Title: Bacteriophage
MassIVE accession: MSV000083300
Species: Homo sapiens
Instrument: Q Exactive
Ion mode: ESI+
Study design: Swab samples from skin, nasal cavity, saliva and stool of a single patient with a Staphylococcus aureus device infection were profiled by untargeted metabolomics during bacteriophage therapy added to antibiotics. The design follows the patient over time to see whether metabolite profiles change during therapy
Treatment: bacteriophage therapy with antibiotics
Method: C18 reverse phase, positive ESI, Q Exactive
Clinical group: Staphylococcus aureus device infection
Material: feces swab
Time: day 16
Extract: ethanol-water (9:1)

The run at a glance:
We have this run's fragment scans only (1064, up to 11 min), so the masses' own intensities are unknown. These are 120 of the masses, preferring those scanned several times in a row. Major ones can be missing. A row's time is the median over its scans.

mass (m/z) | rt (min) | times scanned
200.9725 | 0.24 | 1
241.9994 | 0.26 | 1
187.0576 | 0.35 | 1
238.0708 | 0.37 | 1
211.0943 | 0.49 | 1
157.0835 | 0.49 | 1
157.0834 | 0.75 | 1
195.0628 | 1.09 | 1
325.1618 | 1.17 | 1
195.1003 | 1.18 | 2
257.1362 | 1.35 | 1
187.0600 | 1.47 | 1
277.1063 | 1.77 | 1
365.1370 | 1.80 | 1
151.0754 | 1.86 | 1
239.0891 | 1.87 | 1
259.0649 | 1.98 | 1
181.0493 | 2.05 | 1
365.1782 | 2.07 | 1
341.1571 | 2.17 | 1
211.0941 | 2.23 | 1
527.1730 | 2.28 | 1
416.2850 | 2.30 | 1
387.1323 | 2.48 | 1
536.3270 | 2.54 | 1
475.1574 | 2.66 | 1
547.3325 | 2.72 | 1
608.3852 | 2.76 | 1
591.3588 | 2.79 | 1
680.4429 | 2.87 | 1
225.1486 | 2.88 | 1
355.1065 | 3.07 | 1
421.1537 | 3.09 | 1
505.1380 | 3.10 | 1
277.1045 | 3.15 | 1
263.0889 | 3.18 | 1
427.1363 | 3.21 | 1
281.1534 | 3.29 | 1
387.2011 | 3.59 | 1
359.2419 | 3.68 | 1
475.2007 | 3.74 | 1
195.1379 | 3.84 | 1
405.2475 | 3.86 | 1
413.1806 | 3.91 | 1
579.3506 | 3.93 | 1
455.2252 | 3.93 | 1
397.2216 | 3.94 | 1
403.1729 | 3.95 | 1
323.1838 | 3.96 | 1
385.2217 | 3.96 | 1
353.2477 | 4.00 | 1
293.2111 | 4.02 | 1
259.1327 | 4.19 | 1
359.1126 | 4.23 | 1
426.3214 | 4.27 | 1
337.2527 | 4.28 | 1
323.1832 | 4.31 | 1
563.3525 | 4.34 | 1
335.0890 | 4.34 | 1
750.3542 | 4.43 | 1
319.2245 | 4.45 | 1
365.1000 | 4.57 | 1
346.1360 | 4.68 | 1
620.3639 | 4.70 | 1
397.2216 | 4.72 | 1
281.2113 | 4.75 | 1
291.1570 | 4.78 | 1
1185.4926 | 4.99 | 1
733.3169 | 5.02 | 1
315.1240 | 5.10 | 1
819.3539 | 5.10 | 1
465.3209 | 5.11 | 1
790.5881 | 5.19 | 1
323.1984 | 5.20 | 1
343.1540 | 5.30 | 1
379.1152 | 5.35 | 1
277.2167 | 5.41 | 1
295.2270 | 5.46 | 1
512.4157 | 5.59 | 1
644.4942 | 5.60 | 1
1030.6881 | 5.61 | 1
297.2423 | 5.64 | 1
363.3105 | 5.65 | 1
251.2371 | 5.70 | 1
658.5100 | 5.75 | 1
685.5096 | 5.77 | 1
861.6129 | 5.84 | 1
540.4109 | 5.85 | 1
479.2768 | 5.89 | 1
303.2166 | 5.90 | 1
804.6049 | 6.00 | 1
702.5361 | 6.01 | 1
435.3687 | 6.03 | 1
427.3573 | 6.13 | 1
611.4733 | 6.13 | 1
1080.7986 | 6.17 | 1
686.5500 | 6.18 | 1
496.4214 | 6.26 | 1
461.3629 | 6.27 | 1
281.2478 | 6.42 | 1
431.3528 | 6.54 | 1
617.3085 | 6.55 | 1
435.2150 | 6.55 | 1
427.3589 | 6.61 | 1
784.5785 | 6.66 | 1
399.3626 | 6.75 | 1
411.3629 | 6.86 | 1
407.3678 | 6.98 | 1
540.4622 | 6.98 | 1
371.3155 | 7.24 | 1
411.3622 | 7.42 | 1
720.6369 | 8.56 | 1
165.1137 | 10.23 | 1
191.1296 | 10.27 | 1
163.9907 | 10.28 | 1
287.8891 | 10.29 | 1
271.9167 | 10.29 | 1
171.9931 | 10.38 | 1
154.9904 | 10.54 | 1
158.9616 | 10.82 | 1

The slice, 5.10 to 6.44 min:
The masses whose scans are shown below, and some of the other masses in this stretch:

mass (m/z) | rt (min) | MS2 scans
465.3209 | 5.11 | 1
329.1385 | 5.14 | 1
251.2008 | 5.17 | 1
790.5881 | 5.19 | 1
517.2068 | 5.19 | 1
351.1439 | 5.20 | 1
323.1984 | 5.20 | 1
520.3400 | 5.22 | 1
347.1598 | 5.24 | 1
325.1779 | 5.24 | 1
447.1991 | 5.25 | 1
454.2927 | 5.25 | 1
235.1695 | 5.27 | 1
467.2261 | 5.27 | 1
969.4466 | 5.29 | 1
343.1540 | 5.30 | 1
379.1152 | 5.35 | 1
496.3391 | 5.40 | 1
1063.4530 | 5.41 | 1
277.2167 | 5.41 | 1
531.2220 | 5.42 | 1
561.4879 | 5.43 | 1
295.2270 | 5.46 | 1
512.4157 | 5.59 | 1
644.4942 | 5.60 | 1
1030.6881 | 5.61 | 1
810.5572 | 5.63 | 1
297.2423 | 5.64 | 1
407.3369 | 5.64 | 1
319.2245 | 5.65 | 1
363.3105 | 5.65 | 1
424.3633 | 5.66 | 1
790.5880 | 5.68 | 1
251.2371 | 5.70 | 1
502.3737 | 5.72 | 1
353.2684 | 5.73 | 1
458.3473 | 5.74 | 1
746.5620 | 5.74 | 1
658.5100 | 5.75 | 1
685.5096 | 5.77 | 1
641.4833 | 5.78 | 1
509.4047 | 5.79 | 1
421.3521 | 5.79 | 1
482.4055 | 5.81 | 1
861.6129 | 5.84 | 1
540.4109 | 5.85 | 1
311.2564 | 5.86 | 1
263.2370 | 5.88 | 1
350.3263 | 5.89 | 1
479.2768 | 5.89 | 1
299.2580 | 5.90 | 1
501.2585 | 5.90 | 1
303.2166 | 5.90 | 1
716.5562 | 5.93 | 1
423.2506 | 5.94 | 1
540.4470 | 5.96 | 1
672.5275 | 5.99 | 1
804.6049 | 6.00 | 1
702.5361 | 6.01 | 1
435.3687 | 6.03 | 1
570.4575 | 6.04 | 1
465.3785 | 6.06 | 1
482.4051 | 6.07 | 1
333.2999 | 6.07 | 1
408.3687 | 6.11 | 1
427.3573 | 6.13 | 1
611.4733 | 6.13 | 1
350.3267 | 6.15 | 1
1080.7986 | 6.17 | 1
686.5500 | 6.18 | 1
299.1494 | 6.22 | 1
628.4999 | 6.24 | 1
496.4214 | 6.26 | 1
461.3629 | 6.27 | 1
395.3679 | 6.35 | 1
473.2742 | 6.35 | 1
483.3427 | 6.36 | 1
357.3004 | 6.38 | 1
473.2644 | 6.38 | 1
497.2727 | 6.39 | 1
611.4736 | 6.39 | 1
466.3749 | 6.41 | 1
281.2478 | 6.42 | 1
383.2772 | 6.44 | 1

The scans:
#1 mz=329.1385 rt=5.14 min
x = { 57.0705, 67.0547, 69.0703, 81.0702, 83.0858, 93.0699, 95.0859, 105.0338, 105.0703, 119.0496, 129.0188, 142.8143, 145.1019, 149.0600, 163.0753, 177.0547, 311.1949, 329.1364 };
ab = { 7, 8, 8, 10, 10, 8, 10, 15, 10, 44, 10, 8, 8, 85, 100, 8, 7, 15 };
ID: Ion formula C19H21O5+; adduct and structure open. Likely class: Benzene and substituted derivatives.
Peak assignments:
  57.0705 = C4H9+
  67.0547 = C5H7+
  69.0703 = C5H9+
  81.0702 = C6H9+
  83.0858 = C6H11+
  93.0699 = C7H9+
  95.0859 = C7H11+
  105.0338 = C7H5O+
  105.0703 = C8H9+
  119.0496 = C8H7O+
  129.0188 = C5H5O4+
  145.1019 = C11H13+
  149.0600 = C9H9O2+
  163.0753 = C10H11O2+
  177.0547 = C10H9O3+
  329.1364 = precursor

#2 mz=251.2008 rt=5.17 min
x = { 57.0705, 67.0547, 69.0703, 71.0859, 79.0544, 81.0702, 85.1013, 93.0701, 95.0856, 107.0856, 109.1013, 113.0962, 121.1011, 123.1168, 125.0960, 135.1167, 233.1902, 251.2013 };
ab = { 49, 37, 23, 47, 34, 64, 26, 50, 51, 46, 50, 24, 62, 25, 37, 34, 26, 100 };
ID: Ion formula C16H27O2+; adduct and structure open.
Peak assignments:
  57.0705 = C4H9+
  67.0547 = C5H7+
  69.0703 = C5H9+
  71.0859 = C5H11+
  79.0544 = C6H7+
  81.0702 = C6H9+
  85.1013 = C6H13+
  93.0701 = C7H9+
  95.0856 = C7H11+
  107.0856 = C8H11+
  109.1013 = C8H13+
  113.0962 = C7H13O+
  121.1011 = C9H13+
  123.1168 = C9H15+
  125.0960 = C8H13O+
  135.1167 = C10H15+
  233.1902 = C16H25O+
  251.2013 = precursor

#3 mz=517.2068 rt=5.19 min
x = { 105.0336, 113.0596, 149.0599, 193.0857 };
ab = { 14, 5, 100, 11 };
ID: Ion formula probably C27H33O10+. Likely class: Benzene and substituted derivatives.
Peak assignments:
  105.0336 = C7H5O+
  113.0596 = C6H9O2+
  149.0599 = C9H9O2+
  193.0857 = C11H13O3+

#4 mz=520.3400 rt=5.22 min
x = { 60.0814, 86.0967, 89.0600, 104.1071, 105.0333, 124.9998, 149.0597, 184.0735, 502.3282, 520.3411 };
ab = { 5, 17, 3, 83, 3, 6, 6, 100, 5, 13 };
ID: Lipid: LPC 18:2 (C26H50NO7P, [M+H]+).
Peak assignments:
  60.0814 = C3H10N+
  86.0967 = C5H12N+
  104.1071 = C5H14NO+
  124.9998 = C2H6O4P+
  149.0597 = C9H9O2+
  184.0735 = C5H15NO4P+
  502.3282 = C26H49NO6P+
  520.3411 = precursor

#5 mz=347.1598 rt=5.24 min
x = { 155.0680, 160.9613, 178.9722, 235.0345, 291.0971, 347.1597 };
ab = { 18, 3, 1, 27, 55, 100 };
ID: Ion C14H29NaO6P+, likely [M+Na]+ of C14H29O6P; structure open.
Chance of each structure for C14H29O6P [M+Na]+:
  CCCCOC(=O)COP(=O)(OCCCC)OCCCC (in silico), p=17%
  not listed, p=83%
Peak assignments:
  155.0680 = C6H12NaO3+
  160.9613 = C2H3NaO5P+
  235.0345 = C6H13NaO6P+
  291.0971 = C10H21NaO6P+
  347.1597 = precursor

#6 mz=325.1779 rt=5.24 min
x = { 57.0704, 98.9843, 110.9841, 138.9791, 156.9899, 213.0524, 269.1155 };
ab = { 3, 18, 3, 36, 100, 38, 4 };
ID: Comes out with scan 5, and together they fit one molecule, C14H29O6P, as [M+Na]+ there and [M+H]+ here. So this ion is probably C14H30O6P+.
Peak assignments:
  98.9843 = H4O4P+
  138.9791 = C2H4O5P+
  156.9899 = C2H6O6P+
  213.0524 = C6H14O6P+
  269.1155 = C10H22O6P+

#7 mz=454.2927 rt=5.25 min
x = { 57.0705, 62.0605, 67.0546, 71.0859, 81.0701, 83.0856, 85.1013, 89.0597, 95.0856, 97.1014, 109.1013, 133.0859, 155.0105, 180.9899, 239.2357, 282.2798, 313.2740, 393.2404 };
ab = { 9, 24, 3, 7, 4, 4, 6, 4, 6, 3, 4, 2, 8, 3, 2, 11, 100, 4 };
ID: Lipid: LPE 16:0 (C21H44NO7P, [M+H]+).
Peak assignments:
  57.0705 = C4H9+
  62.0605 = C2H8NO+
  71.0859 = C5H11+
  81.0701 = C6H9+
  85.1013 = C6H13+
  89.0597 = C4H9O2+
  95.0856 = C7H11+
  109.1013 = C8H13+
  155.0105 = C3H8O5P+
  282.2798 = C18H36NO+
  313.2740 = C19H37O3+

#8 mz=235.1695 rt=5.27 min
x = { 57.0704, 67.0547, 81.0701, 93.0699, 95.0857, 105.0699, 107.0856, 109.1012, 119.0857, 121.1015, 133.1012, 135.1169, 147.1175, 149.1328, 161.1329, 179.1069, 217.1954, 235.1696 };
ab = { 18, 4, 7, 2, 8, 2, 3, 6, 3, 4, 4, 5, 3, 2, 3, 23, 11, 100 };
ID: Ion C15H23O2+, likely [M+H]+ of C15H22O2; structure open.
Chance of each structure for C15H22O2 [M+H]+:
  3,5-Ditert-butyl-4-hydroxybenzaldehyde, CC(C)(C)c1cc(C=O)cc(C(C)(C)C)c1O, p=22%
  3,5-Di-tert-butylsalicylaldehyde, CC(C)(C)c1cc(C=O)c(O)c(C(C)(C)C)c1, p=13%
  3,5-Di-tert-butylbenzoic acid, CC(C)(C)c1cc(C(=O)O)cc(C(C)(C)C)c1, p=4%
  not listed, p=61%
Peak assignments:
  57.0704 = C4H9+
  67.0547 = C5H7+
  81.0701 = C6H9+
  93.0699 = C7H9+
  95.0857 = C7H11+
  105.0699 = C8H9+
  107.0856 = C8H11+
  109.1012 = C8H13+
  119.0857 = C9H11+
  121.1015 = C9H13+
  133.1012 = C10H13+
  135.1169 = C10H15+
  147.1175 = C11H15+
  149.1328 = C11H17+
  161.1329 = C12H17+
  179.1069 = C11H15O2+
  235.1696 = precursor

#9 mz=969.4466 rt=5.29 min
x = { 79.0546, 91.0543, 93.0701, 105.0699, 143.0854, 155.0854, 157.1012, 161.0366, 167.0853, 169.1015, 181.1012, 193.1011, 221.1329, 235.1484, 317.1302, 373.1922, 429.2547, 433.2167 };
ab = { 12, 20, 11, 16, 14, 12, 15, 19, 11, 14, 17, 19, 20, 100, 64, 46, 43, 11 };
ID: Small ions: 169.1015 C13H13+, 157.1012 C12H13+, 155.0854 C12H11+, 143.0854 C11H11+, 105.0699 C8H9+, 93.0701 C7H9+, 91.0543 C7H7+, 79.0546 C6H7+. Formula: undetermined. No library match.

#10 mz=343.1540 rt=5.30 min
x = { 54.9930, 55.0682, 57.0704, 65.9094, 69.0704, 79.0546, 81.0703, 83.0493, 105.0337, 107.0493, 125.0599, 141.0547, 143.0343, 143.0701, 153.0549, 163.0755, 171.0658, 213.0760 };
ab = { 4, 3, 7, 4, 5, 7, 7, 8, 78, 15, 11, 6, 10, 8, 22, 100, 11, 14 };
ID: Ion formula C20H23O5+; adduct and structure open.
Peak assignments:
  57.0704 = C4H9+
  69.0704 = C5H9+
  79.0546 = C6H7+
  81.0703 = C6H9+
  83.0493 = C5H7O+
  105.0337 = C7H5O+
  107.0493 = C7H7O+
  125.0599 = C7H9O2+
  141.0547 = C7H9O3+
  143.0343 = C6H7O4+
  143.0701 = C7H11O3+
  153.0549 = C8H9O3+
  163.0755 = C10H11O2+
  171.0658 = C8H11O4+
  213.0760 = C10H13O5+

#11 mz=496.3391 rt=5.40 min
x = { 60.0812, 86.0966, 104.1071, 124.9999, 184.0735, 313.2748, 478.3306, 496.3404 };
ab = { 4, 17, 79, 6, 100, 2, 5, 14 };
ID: Fragments are those of a lysophosphatidylcholine. Mass fits LPC 16:0, C24H50NO7P, as [M+H]+.
Peak assignments:
  60.0812 = C3H10N+
  86.0966 = C5H12N+
  104.1071 = C5H14NO+
  124.9999 = C2H6O4P+
  184.0735 = C5H15NO4P+
  478.3306 = C24H49NO6P+
  496.3404 = precursor

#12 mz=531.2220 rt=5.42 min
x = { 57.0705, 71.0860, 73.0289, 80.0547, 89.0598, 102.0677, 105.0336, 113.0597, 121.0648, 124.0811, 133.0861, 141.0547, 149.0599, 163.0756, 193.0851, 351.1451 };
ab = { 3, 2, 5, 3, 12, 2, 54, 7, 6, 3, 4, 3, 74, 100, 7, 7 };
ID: Ion formula C28H35O10+; adduct and structure open. This ion alone may not settle the call.
Peak assignments:
  73.0289 = C3H5O2+
  89.0598 = C4H9O2+
  105.0336 = C7H5O+
  113.0597 = C6H9O2+
  121.0648 = C8H9O+
  149.0599 = C9H9O2+
  163.0756 = C10H11O2+
  193.0851 = C11H13O3+
  351.1451 = C18H23O7+

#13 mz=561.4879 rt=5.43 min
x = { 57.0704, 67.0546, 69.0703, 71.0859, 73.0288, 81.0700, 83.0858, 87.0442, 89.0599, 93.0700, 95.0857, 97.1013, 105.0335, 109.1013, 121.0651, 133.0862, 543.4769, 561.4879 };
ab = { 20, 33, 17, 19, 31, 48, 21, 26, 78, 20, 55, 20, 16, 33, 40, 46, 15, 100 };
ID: Ion formula probably C36H65O4+.
Peak assignments:
  57.0704 = C4H9+
  67.0546 = C5H7+
  69.0703 = C5H9+
  71.0859 = C5H11+
  73.0288 = C3H5O2+
  81.0700 = C6H9+
  83.0858 = C6H11+
  87.0442 = C4H7O2+
  93.0700 = C7H9+
  95.0857 = C7H11+
  97.1013 = C7H13+
  105.0335 = C7H5O+
  109.1013 = C8H13+
  121.0651 = C8H9O+
  543.4769 = C36H63O3+
  561.4879 = precursor

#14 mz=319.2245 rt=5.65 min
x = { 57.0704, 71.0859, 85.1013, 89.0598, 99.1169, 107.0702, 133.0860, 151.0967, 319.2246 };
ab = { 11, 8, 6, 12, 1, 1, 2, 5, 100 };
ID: Ion formula C18H32NaO3+; adduct and structure open. This ion alone may not settle the call.
Peak assignments:
  57.0704 = C4H9+
  71.0859 = C5H11+
  85.1013 = C6H13+
  99.1169 = C7H15+
  107.0702 = C4H11O3+
  319.2246 = precursor

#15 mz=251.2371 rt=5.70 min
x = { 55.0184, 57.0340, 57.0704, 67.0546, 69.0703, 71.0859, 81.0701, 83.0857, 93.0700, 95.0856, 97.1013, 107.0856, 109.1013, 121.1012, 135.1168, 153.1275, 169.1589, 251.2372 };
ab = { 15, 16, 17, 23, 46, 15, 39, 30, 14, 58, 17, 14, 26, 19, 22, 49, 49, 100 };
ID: Ion C17H31O+, likely [M+H]+ of C17H30O; structure open. Likely class: Organooxygen compounds.
Chance of each structure for C17H30O [M+H]+:
  CCCCCCCCC(=O)C=CC1CCCCC1 (in silico), p=11%
  not listed, p=89%
Peak assignments:
  55.0184 = C3H3O+
  57.0340 = C3H5O+
  57.0704 = C4H9+
  67.0546 = C5H7+
  69.0703 = C5H9+
  71.0859 = C5H11+
  81.0701 = C6H9+
  83.0857 = C6H11+
  93.0700 = C7H9+
  95.0856 = C7H11+
  97.1013 = C7H13+
  107.0856 = C8H11+
  109.1013 = C8H13+
  121.1012 = C9H13+
  135.1168 = C10H15+
  153.1275 = C10H17O+
  169.1589 = C11H21O+
  251.2372 = precursor

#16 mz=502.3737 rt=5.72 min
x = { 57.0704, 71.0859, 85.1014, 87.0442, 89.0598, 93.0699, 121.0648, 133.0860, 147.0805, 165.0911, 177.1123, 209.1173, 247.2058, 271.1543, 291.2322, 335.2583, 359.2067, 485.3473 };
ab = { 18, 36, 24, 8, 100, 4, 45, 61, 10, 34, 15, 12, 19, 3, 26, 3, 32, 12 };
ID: Ion formula C27H52NO7+; adduct and structure open. Likely class: Benzene and substituted derivatives.
Peak assignments:
  57.0704 = C4H9+
  71.0859 = C5H11+
  85.1014 = C6H13+
  87.0442 = C4H7O2+
  121.0648 = C8H9O+
  147.0805 = C10H11O+
  165.0911 = C10H13O2+
  209.1173 = C12H17O3+
  247.2058 = C17H27O+
  359.2067 = C18H31O7+
  485.3473 = C27H49O7+

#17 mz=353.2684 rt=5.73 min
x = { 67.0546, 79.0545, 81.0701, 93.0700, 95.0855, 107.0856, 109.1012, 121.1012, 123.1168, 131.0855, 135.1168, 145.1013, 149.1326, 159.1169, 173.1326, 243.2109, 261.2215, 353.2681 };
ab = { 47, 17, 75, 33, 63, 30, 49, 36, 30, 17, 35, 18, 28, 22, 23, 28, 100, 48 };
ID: Lipid MG 18:3 (C21H36O4, [M+H]+); chains and positions are not fixed.
Peak assignments:
  67.0546 = C5H7+
  79.0545 = C6H7+
  81.0701 = C6H9+
  93.0700 = C7H9+
  95.0855 = C7H11+
  107.0856 = C8H11+
  109.1012 = C8H13+
  121.1012 = C9H13+
  123.1168 = C9H15+
  131.0855 = C10H11+
  135.1168 = C10H15+
  145.1013 = C11H13+
  149.1326 = C11H17+
  159.1169 = C12H15+
  173.1326 = C13H17+
  243.2109 = C18H27+
  261.2215 = C18H29O+
  353.2681 = precursor

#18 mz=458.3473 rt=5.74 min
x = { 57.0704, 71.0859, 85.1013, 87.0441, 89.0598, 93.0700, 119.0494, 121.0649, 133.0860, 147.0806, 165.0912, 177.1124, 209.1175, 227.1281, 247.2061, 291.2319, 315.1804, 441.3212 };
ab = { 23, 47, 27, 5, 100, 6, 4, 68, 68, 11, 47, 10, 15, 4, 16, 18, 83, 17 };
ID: Ion C25H48NO6+, likely [M+NH4]+ of C25H44O6; structure open. Likely class: Benzene and substituted derivatives.
Chance of each structure for C25H44O6 [M+NH4]+:
  CCCCCCC(C)(C)c1ccc(OCCOCCOCCOCCOCCO)cc1, p=28%
  CCCCCCCCCc1ccc(OCCOCCOCCOCCOCCO)cc1, p=14%
  not listed, p=58%
Peak assignments:
  57.0704 = C4H9+
  71.0859 = C5H11+
  85.1013 = C6H13+
  87.0441 = C4H7O2+
  93.0700 = C7H9+
  121.0649 = C8H9O+
  147.0806 = C10H11O+
  165.0912 = C10H13O2+
  209.1175 = C12H17O3+
  247.2061 = C17H27O+
  315.1804 = C16H27O6+
  441.3212 = C25H45O6+

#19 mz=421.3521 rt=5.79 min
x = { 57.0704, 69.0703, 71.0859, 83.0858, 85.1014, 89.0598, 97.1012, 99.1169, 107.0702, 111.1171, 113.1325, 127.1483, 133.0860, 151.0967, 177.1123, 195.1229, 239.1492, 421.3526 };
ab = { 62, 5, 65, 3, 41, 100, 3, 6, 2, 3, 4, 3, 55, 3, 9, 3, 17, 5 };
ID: Ion C23H49O6+, likely [M+H]+ of C23H48O6; structure open.
Chance of each structure for C23H48O6 [M+H]+:
  2-[2-[2-[2-(2-tridecoxyethoxy)ethoxy]ethoxy]ethoxy]ethanol, CCCCCCCCCCCCCOCCOCCOCCOCCOCCO, p=48%
  not listed, p=52%
Peak assignments:
  57.0704 = C4H9+
  69.0703 = C5H9+
  71.0859 = C5H11+
  85.1014 = C6H13+
  99.1169 = C7H15+
  239.1492 = C10H23O6+
  421.3526 = precursor

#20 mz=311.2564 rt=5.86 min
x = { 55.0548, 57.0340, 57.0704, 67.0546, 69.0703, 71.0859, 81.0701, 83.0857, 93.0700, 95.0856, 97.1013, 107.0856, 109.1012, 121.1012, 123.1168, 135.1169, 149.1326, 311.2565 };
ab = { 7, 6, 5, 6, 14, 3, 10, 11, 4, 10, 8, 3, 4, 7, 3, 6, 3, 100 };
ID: Ion C17H36NaO3+, likely [M+Na]+ of C17H36O3; structure open. This ion alone may not settle the call.
Peak assignments:
  55.0548 = C4H7+
  57.0340 = C3H5O+
  57.0704 = C4H9+
  67.0546 = C5H7+
  69.0703 = C5H9+
  71.0859 = C5H11+
  81.0701 = C6H9+
  83.0857 = C6H11+
  93.0700 = C7H9+
  95.0856 = C7H11+
  97.1013 = C7H13+
  107.0856 = C8H11+
  109.1012 = C8H13+
  121.1012 = C9H13+
  123.1168 = C9H15+
  135.1169 = C10H15+
  149.1326 = C11H17+
  311.2565 = precursor

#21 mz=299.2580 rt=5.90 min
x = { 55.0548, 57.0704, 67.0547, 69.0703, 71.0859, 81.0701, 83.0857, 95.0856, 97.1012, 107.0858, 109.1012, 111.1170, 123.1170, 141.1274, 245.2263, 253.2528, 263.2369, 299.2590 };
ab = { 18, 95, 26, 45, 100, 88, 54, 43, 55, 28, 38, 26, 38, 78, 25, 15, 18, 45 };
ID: Ion C18H35O3+, likely [M+H]+ of C18H34O3; structure open. Likely class: Fatty Acyls.
Peak assignments:
  55.0548 = C4H7+
  57.0704 = C4H9+
  67.0547 = C5H7+
  69.0703 = C5H9+
  71.0859 = C5H11+
  81.0701 = C6H9+
  83.0857 = C6H11+
  95.0856 = C7H11+
  97.1012 = C7H13+
  107.0858 = C8H11+
  109.1012 = C8H13+
  111.1170 = C8H15+
  123.1170 = C9H15+
  141.1274 = C9H17O+
  245.2263 = C18H29+
  253.2528 = C17H33O+
  263.2369 = C18H31O+
  299.2590 = precursor

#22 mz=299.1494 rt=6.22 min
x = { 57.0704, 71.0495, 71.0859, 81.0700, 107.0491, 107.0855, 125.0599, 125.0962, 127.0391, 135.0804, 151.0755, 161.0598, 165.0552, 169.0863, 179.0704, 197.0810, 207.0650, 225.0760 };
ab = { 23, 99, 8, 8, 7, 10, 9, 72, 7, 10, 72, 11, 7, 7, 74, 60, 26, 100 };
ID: Ion C15H23O6+, likely [M+H]+ of C15H22O6; structure open.
Peak assignments:
  57.0704 = C4H9+
  71.0495 = C4H7O+
  71.0859 = C5H11+
  81.0700 = C6H9+
  107.0491 = C7H7O+
  107.0855 = C8H11+
  125.0599 = C7H9O2+
  125.0962 = C8H13O+
  127.0391 = C6H7O3+
  135.0804 = C9H11O+
  151.0755 = C9H11O2+
  161.0598 = C10H9O2+
  165.0552 = C9H9O3+
  169.0863 = C9H13O3+
  179.0704 = C10H11O3+
  197.0810 = C10H13O4+
  225.0760 = C11H13O5+

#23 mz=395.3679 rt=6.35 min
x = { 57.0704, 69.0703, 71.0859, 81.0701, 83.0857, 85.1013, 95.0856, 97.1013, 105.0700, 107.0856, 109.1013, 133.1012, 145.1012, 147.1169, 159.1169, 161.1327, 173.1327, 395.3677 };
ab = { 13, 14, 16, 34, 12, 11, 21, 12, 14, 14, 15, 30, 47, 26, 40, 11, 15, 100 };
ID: Ion C29H47+, likely [M+H-2H2O]+ of C29H50O2; structure open. Likely class: Steroids and steroid derivatives.
Peak assignments:
  57.0704 = C4H9+
  69.0703 = C5H9+
  71.0859 = C5H11+
  81.0701 = C6H9+
  83.0857 = C6H11+
  85.1013 = C6H13+
  95.0856 = C7H11+
  97.1013 = C7H13+
  105.0700 = C8H9+
  107.0856 = C8H11+
  109.1013 = C8H13+
  133.1012 = C10H13+
  145.1012 = C11H13+
  147.1169 = C11H15+
  159.1169 = C12H15+
  161.1327 = C12H17+
  173.1327 = C13H17+
  395.3677 = precursor

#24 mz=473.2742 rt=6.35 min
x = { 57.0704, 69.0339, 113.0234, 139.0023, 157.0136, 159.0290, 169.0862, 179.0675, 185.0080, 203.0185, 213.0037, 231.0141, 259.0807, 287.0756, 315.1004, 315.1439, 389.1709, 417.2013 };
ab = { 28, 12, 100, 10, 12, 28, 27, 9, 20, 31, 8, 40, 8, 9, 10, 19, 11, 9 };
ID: Ion C24H41O9+, likely [M+H]+ of C24H40O9; structure open. Likely class: Carboxylic acids and derivatives.
Chance of each structure for C24H40O9 [M+H]+:
  tetrabutyl oxolane-2,3,4,5-tetracarboxylate, CCCCOC(=O)C1OC(C(=O)OCCCC)C(C(=O)OCCCC)C1C(=O)OCCCC, p=15%
  tetrakis(2-methylpropyl) oxolane-2,3,4,5-tetracarboxylate, CC(C)COC(=O)C1OC(C(=O)OCC(C)C)C(C(=O)OCC(C)C)C1C(=O)OCC(C)C, p=13%
  not listed, p=72%
Peak assignments:
  57.0704 = C4H9+
  69.0339 = C4H5O+
  113.0234 = C5H5O3+
  157.0136 = C6H5O5+
  159.0290 = C6H7O5+
  169.0862 = C9H13O3+
  185.0080 = C7H5O6+
  203.0185 = C7H7O7+
  213.0037 = C8H5O7+
  231.0141 = C8H7O8+
  259.0807 = C11H15O7+
  287.0756 = C12H15O8+
  315.1439 = C15H23O7+

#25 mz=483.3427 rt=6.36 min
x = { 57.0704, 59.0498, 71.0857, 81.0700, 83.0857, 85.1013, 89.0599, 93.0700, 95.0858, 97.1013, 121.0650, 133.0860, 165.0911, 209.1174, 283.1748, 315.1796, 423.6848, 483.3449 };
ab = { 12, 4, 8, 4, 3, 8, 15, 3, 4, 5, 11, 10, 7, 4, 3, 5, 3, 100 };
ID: Small ions: 165.0911 C10H13O2+, 133.0860 C6H13O3+, 121.0650 C8H9O+, 97.1013 C7H13+, 95.0858 C7H11+, 93.0700 C7H9+, 89.0599 C4H9O2+, 85.1013 C6H13+, 83.0857 C6H11+, 81.0700 C6H9+, 71.0857 C5H11+, 57.0704 C4H9+. Formula: undetermined. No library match.

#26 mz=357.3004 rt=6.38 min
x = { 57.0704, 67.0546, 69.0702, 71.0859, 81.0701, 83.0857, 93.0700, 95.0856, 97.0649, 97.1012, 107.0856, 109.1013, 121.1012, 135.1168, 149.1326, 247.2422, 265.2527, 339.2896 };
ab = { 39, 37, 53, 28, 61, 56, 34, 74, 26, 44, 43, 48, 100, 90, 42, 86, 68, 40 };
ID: A weak lead: MG 18:1, C21H40O4, [M+H]+.
Peak assignments:
  57.0704 = C4H9+
  67.0546 = C5H7+
  69.0702 = C5H9+
  71.0859 = C5H11+
  81.0701 = C6H9+
  83.0857 = C6H11+
  93.0700 = C7H9+
  95.0856 = C7H11+
  97.0649 = C6H9O+
  97.1012 = C7H13+
  107.0856 = C8H11+
  109.1013 = C8H13+
  121.1012 = C9H13+
  135.1168 = C10H15+
  149.1326 = C11H17+
  247.2422 = C18H31+
  265.2527 = C18H33O+
  339.2896 = C21H39O3+

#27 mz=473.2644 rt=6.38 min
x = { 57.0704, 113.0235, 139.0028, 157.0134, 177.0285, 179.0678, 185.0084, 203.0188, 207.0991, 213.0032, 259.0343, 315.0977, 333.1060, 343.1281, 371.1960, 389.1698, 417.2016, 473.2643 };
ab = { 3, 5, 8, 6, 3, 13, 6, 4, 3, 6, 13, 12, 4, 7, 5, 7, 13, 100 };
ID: Ion C22H43NaO7P+, likely [M+Na]+ of C22H43O7P; structure open.
Peak assignments:
  57.0704 = C4H9+
  113.0235 = C5H5O3+
  177.0285 = C4H11NaO4P+
  179.0678 = C8H12NaO3+
  207.0991 = C10H16NaO3+
  259.0343 = C8H13NaO6P+
  315.0977 = C12H21NaO6P+
  343.1281 = C14H25NaO6P+
  371.1960 = C17H33NaO5P+
  389.1698 = C16H31NaO7P+
  417.2016 = C18H35NaO7P+
  473.2643 = precursor

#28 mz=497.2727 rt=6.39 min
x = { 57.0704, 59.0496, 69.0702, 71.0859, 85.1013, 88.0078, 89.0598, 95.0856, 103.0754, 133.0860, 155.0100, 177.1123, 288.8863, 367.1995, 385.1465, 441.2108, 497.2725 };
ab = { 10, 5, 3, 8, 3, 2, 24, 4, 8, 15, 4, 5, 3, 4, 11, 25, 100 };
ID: Ion formula probably C24H42NaO9+.
Peak assignments:
  57.0704 = C4H9+
  59.0496 = C3H7O+
  69.0702 = C5H9+
  71.0859 = C5H11+
  85.1013 = C6H13+
  89.0598 = C4H9O2+
  95.0856 = C7H11+
  103.0754 = C5H11O2+
  133.0860 = C6H13O3+
  177.1123 = C8H17O4+
  385.1465 = C16H26NaO9+
  441.2108 = C20H34NaO9+
  497.2725 = precursor

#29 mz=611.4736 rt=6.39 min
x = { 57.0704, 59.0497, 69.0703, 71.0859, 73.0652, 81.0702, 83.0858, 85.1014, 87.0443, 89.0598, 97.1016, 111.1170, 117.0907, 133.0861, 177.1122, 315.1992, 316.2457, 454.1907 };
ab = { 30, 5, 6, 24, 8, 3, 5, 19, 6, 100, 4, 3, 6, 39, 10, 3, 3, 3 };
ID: [M+H]+ of C32H66O10; a weak lead is CCCCCCCCCCCCCCOCCOCCOCCOCCOCCOCCOCCOCCOCCO or something close to it. Likely class: Organooxygen compounds.
Peak assignments:
  57.0704 = C4H9+
  59.0497 = C3H7O+
  69.0703 = C5H9+
  71.0859 = C5H11+
  73.0652 = C4H9O+
  83.0858 = C6H11+
  85.1014 = C6H13+
  87.0443 = C4H7O2+
  89.0598 = C4H9O2+
  117.0907 = C6H13O2+
  133.0861 = C6H13O3+
  177.1122 = C8H17O4+

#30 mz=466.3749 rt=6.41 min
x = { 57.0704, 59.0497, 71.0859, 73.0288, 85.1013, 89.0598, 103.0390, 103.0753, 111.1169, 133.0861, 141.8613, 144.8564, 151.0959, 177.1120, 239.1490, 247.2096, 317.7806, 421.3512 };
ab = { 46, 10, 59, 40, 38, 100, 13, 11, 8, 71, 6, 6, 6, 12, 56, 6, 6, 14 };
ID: Ion C24H52NO7+, likely [M+NH4]+ of C24H48O7; structure open. Likely class: Carboxylic acids and derivatives.
Chance of each structure for C24H48O7 [M+NH4]+:
  CCCCCCCCCCCCCC(=O)OCCOCCOCCOCCOCCO, p=7%
  CCCCCCCCCCCCCOCCOCCOCCOCCOCCOC=O (in silico), p=7%
  CCCCCCCCCCCCOCCOCCOCCOCCOCCOC(C)=O, p=4%
  not listed, p=82%
Peak assignments:
  57.0704 = C4H9+
  59.0497 = C3H7O+
  71.0859 = C5H11+
  73.0288 = C3H5O2+
  85.1013 = C6H13+
  103.0390 = C4H7O3+
  103.0753 = C5H11O2+
  111.1169 = C8H15+
  151.0959 = C6H15O4+
  239.1490 = C10H23O6+

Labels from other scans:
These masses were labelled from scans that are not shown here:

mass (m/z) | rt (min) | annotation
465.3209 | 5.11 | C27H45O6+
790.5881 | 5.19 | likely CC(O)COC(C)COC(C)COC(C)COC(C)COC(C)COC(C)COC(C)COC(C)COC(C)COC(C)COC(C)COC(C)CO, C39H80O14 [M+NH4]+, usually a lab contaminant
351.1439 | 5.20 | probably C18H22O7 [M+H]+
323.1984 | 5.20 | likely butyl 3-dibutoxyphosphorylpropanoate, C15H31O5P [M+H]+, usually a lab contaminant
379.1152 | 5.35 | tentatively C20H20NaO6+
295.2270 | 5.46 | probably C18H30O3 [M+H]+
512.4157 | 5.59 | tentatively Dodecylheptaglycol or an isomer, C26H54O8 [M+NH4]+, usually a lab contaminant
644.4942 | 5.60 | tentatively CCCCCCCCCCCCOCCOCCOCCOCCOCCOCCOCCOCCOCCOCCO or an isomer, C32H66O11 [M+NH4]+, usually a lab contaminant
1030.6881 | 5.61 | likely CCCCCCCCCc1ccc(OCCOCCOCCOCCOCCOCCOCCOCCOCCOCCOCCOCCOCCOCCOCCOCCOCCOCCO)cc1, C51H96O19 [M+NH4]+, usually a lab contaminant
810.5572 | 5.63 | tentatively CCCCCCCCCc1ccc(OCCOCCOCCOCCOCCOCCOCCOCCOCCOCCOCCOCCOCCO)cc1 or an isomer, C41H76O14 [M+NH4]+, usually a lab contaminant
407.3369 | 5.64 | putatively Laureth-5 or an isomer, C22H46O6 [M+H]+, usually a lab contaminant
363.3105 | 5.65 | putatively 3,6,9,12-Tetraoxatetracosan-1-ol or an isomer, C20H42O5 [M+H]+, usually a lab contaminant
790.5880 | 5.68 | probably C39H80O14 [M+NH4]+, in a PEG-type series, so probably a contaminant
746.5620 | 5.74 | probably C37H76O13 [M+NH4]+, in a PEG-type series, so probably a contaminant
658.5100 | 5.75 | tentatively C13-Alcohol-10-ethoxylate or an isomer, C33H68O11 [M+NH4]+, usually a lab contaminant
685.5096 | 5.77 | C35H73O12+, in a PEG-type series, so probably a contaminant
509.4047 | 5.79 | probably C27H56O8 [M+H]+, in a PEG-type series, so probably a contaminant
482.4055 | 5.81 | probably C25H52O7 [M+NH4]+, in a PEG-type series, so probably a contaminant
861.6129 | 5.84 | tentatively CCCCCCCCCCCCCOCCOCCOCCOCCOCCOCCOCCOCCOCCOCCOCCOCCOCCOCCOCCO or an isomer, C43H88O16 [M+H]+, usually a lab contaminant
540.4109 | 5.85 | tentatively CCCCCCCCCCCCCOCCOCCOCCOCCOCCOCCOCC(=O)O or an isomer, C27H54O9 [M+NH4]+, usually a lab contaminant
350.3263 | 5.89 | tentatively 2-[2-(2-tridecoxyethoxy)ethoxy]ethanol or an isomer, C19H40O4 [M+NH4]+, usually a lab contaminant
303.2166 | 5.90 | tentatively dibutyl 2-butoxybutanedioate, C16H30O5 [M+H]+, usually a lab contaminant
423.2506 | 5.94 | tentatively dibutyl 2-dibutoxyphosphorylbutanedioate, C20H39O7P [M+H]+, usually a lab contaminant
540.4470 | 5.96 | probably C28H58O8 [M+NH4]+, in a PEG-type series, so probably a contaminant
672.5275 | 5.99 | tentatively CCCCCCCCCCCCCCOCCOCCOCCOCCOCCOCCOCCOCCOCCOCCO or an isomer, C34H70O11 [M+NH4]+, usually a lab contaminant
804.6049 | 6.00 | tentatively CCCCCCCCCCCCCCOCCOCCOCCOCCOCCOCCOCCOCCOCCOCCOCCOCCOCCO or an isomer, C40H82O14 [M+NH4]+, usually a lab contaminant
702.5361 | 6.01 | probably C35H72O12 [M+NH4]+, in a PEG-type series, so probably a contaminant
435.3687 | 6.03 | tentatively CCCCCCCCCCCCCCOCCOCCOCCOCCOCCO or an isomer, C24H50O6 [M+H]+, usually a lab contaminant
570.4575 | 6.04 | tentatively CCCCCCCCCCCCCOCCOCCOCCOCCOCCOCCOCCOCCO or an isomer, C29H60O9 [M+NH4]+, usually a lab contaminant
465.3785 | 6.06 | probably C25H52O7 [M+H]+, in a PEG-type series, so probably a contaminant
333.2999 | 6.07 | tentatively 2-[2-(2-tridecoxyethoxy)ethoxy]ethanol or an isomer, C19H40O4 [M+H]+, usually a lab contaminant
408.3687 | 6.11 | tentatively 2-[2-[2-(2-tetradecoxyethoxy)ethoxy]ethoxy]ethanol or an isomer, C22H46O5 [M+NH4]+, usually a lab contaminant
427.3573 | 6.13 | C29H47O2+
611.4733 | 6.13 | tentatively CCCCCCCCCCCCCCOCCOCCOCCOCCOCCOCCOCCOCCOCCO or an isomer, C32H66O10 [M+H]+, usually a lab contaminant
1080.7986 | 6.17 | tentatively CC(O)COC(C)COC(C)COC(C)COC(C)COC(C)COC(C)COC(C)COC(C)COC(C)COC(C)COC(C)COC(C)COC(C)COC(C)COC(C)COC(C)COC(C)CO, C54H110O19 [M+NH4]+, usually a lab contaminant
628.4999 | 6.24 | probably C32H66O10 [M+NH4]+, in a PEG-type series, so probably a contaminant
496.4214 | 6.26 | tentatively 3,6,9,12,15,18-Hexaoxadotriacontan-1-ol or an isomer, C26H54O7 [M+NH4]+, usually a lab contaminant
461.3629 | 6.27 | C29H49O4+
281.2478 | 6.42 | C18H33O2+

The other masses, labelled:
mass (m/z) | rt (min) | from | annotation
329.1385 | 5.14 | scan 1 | C19H21O5+
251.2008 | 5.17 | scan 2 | C16H27O2+
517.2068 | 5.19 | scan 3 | tentatively C27H33O10+
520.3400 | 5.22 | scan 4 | LPC 18:2, C26H50NO7P [M+H]+
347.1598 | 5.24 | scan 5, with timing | probably [M+Na]+ of the molecule that gives 325.1779 (C14H29O6P)
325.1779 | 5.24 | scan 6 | probably C14H29O6P [M+H]+
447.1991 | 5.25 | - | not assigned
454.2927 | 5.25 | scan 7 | LPE 16:0, C21H44NO7P [M+H]+
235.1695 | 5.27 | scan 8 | probably C15H22O2 [M+H]+
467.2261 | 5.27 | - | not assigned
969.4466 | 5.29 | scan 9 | not assigned
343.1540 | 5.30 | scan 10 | C20H23O5+
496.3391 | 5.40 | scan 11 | LPC 16:0, C24H50NO7P [M+H]+
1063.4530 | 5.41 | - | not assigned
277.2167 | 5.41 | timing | probably [M+H-H2O]+ of the molecule that gives 295.2270 (C18H30O3)
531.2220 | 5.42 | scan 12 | probably C28H35O10+
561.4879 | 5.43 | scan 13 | tentatively C36H65O4+
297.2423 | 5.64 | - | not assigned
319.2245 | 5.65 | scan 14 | probably C18H32NaO3+
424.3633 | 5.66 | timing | probably [M+NH4]+ of the molecule that gives 407.3369 (putatively Laureth-5 or an isomer), usually a lab contaminant
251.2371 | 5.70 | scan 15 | probably C17H30O [M+H]+
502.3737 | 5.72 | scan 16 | C27H52NO7+, in a PEG-type series, so probably a contaminant
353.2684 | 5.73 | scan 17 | MG 18:3, C21H36O4 [M+H]+
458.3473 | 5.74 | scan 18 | probably C25H44O6 [M+NH4]+, in a PEG-type series, so probably a contaminant
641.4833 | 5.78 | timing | probably [M+H]+ of the molecule that gives 658.5100 (tentatively C13-Alcohol-10-ethoxylate or an isomer), usually a lab contaminant
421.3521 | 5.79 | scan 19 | probably C23H48O6 [M+H]+, in a PEG-type series, so probably a contaminant
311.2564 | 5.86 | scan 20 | probably C17H36O3 [M+Na]+
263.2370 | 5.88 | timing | probably [M+H-2H2O]+ of the molecule that gives 299.2580 (C18H34O3)
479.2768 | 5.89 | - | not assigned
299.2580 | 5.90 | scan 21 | probably C18H34O3 [M+H]+
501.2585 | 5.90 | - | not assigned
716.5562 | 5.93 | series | probably a PEG-type polymer or detergent, in a series with steps of C2H4O
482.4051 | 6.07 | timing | probably [M+NH4]+ of the molecule that gives 465.3785 (C25H52O7), in a PEG-type series, so probably a contaminant
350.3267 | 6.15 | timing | probably [M+NH4]+ of the molecule that gives 333.2999 (tentatively 2-[2-(2-tridecoxyethoxy)ethoxy]ethanol or an isomer), usually a lab contaminant
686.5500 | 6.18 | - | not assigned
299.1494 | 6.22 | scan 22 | probably C15H22O6 [M+H]+
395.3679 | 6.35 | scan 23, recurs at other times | probably C29H50O2 [M+H-2H2O]+ (perhaps background, or a peak's tail)
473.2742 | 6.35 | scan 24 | probably C24H40O9 [M+H]+
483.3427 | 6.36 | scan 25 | not assigned
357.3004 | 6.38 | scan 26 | tentatively MG 18:1, C21H40O4 [M+H]+
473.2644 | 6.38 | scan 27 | probably C22H43O7P [M+Na]+
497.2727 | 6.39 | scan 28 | tentatively C24H42NaO9+
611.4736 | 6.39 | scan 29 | tentatively CCCCCCCCCCCCCCOCCOCCOCCOCCOCCOCCOCCOCCOCCO or an isomer, C32H66O10 [M+H]+, usually a lab contaminant
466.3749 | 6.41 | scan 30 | probably C24H48O7 [M+NH4]+
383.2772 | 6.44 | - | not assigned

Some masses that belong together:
- At 5.24 min, 2 masses probably come from one molecule, C14H29O6P: 325.1779 [M+H]+ and 347.1598 [M+Na]+.
- At 5.46 min, 2 masses probably come from one molecule, C18H30O3: 295.2270 [M+H]+ and 277.2167 [M+H-H2O]+.
- At 5.64 min, 2 masses probably come from one molecule, putatively Laureth-5 or an isomer (C22H46O6), usually a lab contaminant: 407.3369 [M+H]+ and 424.3633 [M+NH4]+.
- At 5.75 min, 2 masses probably come from one molecule, tentatively C13-Alcohol-10-ethoxylate or an isomer (C33H68O11), usually a lab contaminant: 658.5100 [M+NH4]+ and 641.4833 [M+H]+.
- At 5.90 min, 2 masses probably come from one molecule, C18H34O3: 299.2580 [M+H]+ and 263.2370 [M+H-2H2O]+.
- At 6.06 min, 2 masses probably come from one molecule, C25H52O7, in a PEG-type series, so probably a contaminant: 465.3785 [M+H]+ and 482.4051 [M+NH4]+.
- At 6.07 min, 2 masses probably come from one molecule, tentatively 2-[2-(2-tridecoxyethoxy)ethoxy]ethanol or an isomer (C19H40O4), usually a lab contaminant: 333.2999 [M+H]+ and 350.3267 [M+NH4]+.